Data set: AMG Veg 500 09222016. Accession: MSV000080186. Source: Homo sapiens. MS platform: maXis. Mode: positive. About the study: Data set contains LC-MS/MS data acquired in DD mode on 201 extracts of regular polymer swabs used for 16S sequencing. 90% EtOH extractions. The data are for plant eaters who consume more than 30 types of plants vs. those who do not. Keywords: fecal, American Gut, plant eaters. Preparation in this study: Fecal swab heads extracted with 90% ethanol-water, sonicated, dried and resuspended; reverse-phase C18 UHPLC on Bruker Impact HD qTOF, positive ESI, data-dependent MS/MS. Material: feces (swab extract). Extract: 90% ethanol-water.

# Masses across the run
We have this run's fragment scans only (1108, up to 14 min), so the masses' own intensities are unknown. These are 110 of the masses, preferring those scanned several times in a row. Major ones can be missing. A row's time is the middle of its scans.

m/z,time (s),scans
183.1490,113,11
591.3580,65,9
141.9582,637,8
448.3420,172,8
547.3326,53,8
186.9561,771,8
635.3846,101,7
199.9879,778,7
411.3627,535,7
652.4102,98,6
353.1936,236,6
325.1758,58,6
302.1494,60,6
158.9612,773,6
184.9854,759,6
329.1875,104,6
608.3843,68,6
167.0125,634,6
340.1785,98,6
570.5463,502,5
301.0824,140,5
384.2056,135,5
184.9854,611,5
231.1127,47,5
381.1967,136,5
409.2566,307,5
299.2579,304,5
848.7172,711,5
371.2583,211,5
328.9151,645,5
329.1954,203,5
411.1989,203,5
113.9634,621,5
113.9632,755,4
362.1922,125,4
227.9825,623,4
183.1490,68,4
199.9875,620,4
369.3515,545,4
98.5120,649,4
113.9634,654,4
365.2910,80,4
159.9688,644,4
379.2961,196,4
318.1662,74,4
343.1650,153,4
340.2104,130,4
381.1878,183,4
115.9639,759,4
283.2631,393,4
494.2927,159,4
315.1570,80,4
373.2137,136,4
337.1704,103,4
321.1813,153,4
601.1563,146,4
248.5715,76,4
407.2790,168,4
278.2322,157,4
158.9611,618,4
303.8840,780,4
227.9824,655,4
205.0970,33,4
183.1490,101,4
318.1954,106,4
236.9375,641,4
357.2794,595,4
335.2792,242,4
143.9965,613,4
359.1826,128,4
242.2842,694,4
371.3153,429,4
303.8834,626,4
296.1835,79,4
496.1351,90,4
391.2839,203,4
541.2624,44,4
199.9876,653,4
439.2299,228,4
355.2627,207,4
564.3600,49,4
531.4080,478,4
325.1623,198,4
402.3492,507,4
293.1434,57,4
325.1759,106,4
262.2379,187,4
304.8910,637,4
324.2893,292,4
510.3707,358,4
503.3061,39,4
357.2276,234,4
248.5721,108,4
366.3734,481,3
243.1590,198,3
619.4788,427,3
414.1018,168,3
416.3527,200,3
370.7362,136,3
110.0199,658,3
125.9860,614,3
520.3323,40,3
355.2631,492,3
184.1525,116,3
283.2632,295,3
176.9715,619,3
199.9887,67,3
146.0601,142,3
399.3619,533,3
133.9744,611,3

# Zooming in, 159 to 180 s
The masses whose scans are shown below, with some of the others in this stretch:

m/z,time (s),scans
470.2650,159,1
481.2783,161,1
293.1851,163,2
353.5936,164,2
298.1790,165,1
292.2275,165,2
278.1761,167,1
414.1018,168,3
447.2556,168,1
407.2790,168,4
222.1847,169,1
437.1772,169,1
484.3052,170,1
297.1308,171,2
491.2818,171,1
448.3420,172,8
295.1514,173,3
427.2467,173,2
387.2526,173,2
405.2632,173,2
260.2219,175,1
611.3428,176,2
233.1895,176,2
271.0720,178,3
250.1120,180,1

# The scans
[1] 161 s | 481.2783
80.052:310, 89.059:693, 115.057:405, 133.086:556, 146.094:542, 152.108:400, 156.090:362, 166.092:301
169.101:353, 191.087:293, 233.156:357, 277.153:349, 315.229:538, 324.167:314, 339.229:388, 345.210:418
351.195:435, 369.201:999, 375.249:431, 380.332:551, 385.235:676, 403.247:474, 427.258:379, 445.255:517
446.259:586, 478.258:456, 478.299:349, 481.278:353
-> Low-mass fragments fit 169.101 C13H13+, 89.059 C4H9O2+.

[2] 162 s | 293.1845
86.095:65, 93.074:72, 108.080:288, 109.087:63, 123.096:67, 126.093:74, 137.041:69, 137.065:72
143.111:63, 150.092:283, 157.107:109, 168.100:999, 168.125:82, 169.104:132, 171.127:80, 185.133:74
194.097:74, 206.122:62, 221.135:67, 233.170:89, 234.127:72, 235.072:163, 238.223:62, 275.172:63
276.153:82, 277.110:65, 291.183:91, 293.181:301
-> Ion formula probably C16H25N2O3+. This scan alone may not settle the call.

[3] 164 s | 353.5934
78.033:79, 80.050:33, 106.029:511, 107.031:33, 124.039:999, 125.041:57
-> Low-mass fragments fit 124.039 C6H6NO2+, 78.033 C5H4N+.

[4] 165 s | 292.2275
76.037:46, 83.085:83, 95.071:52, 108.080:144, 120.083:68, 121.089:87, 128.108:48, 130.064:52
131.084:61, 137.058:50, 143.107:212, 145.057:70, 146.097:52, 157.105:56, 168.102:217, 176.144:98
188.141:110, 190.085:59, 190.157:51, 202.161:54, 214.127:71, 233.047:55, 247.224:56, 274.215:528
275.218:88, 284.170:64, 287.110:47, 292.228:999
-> Fragments: 168.102 C9H14NO2+, 143.107 C8H15O2+, 108.080 C7H10N+. Ion formula probably C18H30NO2+.

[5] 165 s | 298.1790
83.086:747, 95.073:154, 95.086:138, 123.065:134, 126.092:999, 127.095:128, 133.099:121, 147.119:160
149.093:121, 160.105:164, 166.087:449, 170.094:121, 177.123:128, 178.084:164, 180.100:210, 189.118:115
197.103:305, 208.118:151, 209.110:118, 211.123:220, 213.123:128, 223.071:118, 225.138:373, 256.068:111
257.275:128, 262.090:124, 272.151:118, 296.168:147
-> Low-mass fragments fit 83.086 C6H11+.

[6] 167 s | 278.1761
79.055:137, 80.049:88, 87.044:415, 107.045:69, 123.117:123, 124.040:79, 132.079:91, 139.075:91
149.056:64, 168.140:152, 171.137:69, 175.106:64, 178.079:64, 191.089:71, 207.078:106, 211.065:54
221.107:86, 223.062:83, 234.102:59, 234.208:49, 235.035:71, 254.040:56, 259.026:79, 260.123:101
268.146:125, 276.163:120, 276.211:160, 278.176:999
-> Low-mass fragments fit 123.117 C9H15+, 87.044 C4H7O2+, 80.049 C5H6N+, 79.055 C6H7+.

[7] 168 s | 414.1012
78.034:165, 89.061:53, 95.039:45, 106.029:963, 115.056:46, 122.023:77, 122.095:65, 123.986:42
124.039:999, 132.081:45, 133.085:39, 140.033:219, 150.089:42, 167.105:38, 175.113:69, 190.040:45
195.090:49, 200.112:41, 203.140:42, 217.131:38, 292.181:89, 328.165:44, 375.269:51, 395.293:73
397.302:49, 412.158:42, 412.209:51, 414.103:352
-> Low-mass fragments fit 140.033 C6H6NO3+, 124.039 C6H6NO2+, 78.034 C5H4N+.

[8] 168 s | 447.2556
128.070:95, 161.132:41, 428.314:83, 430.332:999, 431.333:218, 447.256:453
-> Ion formula probably C20H40NaO9+. Another ion of the same compound would help confirm this. Much of the strong signal is not assigned to this ion.

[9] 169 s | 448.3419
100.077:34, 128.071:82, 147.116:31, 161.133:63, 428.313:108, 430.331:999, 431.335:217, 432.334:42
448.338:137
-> Assigned ions: 430.331 C27H44NO3+, 161.133 C12H17+, 128.071 C6H10NO2+. Composition C27H46NO4+; not identified further. Estimated probability 1.00. Class: Steroids and steroid derivatives.

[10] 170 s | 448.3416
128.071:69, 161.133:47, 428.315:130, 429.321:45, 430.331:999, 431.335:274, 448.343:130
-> Composition C27H46NO4+; not identified further. Estimated probability 1.00. Class: Steroids and steroid derivatives.

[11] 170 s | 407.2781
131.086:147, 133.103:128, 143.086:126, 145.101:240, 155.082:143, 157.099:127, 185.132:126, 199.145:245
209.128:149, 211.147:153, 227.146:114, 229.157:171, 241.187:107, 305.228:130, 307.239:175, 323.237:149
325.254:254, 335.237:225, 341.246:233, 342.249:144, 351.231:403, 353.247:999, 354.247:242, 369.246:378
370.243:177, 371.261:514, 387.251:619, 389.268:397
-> Neutral losses: H2O to 389.268, 3 H2O to 353.247. Peaks explained: 389.268 C24H37O4+, 353.247 C24H33O2+, 341.246 C23H33O2+, 335.237 C24H31O+, 211.147 C16H19+, 145.101 C11H13+. [M+H]+ of C24H38O5; probably 3-alpha-7-beta-12-keto, CC(CCC(=O)O)C1CCC2C3C(O)CC4CC(O)CCC4(C)C3CC(=O)C12C or a near isomer.

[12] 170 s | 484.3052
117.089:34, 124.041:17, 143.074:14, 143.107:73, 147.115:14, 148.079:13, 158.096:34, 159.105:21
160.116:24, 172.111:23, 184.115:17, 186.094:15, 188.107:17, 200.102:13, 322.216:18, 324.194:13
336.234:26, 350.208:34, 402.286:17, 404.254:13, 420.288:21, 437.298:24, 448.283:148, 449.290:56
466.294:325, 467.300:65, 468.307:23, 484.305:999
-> Neutral losses: H2O to 466.294, 2 H2O to 448.283. Fragment formulas: 466.294 C29H40NO4+, 448.283 C29H38NO3+, 143.107 C8H15O2+. Ion formula probably C29H42NO5+. Estimated probability 0.81.

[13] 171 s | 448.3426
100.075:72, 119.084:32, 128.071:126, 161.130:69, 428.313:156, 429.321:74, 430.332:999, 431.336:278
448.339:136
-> Assigned product ions: 430.332 C27H44NO3+, 128.071 C6H10NO2+, 100.075 C5H10NO+. Composition C27H46NO4+; not identified further. Estimated probability 1.00. Class: Steroids and steroid derivatives.

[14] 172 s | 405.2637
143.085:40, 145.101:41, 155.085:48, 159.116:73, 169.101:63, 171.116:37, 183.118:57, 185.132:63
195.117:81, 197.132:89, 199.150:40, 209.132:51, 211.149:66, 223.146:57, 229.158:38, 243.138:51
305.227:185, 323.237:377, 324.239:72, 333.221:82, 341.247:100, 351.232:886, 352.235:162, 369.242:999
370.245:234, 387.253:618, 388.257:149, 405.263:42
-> Level 2: 3a-7,12-diketo-cholanic-acid | C24H36O5 | [M+H]+ | CC(CCC(=O)O)C1CCC2C3C(=O)CC4CC(O)CCC4(C)C3CC(=O)C12C. Compound class: Steroids and steroid derivatives.

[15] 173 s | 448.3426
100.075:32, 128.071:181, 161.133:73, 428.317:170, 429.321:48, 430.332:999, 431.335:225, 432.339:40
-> Peaks explained: 430.332 C27H44NO3+, 128.071 C6H10NO2+. Composition C27H46NO4+; not identified further. Estimated probability 1.00. Class: Steroids and steroid derivatives.

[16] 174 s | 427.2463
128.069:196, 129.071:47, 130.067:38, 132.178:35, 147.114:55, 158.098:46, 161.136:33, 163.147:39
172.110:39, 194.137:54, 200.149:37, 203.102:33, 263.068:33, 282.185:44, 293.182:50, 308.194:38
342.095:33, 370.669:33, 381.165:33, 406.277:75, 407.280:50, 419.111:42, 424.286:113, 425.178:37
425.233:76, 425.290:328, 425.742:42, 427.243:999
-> Elutes with scan 14, and the two masses fit one molecule, C24H36O5, as [M+H]+ there and [M+Na]+ here. The ion is then C24H36NaO5+.

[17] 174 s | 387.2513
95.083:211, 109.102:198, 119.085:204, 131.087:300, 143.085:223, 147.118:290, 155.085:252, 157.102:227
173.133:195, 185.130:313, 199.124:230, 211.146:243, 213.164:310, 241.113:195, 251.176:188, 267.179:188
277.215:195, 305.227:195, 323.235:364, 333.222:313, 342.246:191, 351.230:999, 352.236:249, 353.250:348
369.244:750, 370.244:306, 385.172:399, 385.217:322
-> Appears at about the same time as scan 14, and the two masses fit one molecule, C24H36O5, as [M+H]+ there and [M+H-H2O]+ here. The ion is then C24H35O4+.

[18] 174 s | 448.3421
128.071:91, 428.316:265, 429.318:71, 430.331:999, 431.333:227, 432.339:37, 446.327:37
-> Fragment formulas: 430.331 C27H44NO3+, 128.071 C6H10NO2+. Composition C27H46NO4+; not identified further. Estimated probability 1.00. Class: Steroids and steroid derivatives.

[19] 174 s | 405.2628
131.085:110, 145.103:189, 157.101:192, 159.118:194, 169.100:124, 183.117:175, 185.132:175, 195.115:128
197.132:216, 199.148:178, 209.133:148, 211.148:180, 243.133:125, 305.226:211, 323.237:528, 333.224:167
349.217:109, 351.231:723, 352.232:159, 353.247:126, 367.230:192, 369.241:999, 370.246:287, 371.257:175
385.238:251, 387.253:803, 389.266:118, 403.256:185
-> Neutral losses: 2 H2O to 369.241, 3 H2O to 351.231. Fragments: 387.253 C24H35O4+, 369.241 C24H33O3+. Likely formula C24H36O5 ([M+H]+, ion C24H37O5+). Estimated probability 0.94. Class: Steroids and steroid derivatives.
Candidates for C24H36O5 [M+H]+, with the chance of each: 7beta-hydroxy-3,12-dioxo-5beta-cholan-24-oate, CC(CCC(=O)O)C1CCC2C3C(O)CC4CC(=O)CCC4(C)C3CC(=O)C12C (0.19) | 3alpha-Hydroxy-1,7-dioxo-5beta-cholan-24-oic Acid, CC(CCC(=O)O)C1CCC2C3C(=O)CC4CC(O)CC(=O)C4(C)C3CCC12C (0.05) | 6,7-diketolithocholic acid, CC(CCC(=O)O)C1CCC2C3C(=O)C(=O)C4CC(O)CCC4(C)C3CCC12C (0.05) | 2beta,3beta-Dihydroxy-6-oxo-5alpha-chol-7-en-24-oic acid, CC(CCC(=O)O)C1CCC2C3=CC(=O)C4CC(O)C(O)CC4(C)C3CCC21C (0.03) | other (0.68)

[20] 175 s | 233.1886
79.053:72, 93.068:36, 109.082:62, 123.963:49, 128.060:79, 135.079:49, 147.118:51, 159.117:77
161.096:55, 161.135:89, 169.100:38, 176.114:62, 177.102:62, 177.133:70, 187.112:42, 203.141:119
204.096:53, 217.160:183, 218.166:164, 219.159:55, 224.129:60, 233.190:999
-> Ion formula probably C16H25O+. The call may need more than this one scan.

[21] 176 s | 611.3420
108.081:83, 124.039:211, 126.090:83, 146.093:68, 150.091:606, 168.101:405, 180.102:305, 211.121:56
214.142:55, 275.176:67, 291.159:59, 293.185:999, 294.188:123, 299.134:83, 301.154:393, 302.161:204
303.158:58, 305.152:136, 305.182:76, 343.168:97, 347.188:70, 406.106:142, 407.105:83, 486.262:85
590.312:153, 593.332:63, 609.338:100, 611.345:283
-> Likely formula C33H46N4O7 ([M+H]+, ion C33H47N4O7+). This scan alone may not settle the call. Estimated probability 0.77.

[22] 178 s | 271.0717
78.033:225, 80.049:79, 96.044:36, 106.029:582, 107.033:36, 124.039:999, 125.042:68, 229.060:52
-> Low-mass fragments fit 124.039 C6H6NO2+, 80.049 C5H6N+, 78.033 C5H4N+. Tentative formulas, best first: C14H11N2O4+, score 0.45.

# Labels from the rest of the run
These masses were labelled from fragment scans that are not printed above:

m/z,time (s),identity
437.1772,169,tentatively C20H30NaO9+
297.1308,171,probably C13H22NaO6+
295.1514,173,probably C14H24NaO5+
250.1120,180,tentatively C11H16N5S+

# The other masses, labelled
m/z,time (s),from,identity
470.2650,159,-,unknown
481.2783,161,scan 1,unknown
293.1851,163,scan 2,tentatively C16H25N2O3+
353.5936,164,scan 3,unknown
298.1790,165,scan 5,unknown
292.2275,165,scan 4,tentatively C18H30NO2+
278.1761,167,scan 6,unknown
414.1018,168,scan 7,unknown
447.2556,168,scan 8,tentatively C20H40NaO9+ (the spectrum may be mixed)
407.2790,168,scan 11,"likely 3-alpha-7-beta-12-keto or an isomer, C24H38O5 [M+H]+"
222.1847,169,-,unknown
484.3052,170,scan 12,tentatively C29H42NO5+
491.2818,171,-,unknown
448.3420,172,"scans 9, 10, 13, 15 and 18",C27H46NO4+
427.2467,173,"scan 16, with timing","probably [M+Na]+ of the molecule that gives 405.2632 (putatively 3a-7,12-diketo-cholanic-acid)"
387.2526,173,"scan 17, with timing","probably [M+H-H2O]+ of the molecule that gives 405.2632 (putatively 3a-7,12-diketo-cholanic-acid)"
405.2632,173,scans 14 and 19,"putatively 3a-7,12-diketo-cholanic-acid, C24H36O5 [M+H]+"
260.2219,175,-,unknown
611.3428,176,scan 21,probably C33H46N4O7 [M+H]+
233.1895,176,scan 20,tentatively C16H25O+
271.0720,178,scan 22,unknown

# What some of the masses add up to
- At 173 s, 3 masses probably come from one molecule, putatively 3a-7,12-diketo-cholanic-acid (C24H36O5): 405.2632 [M+H]+, 427.2467 [M+Na]+ and 387.2526 [M+H-H2O]+.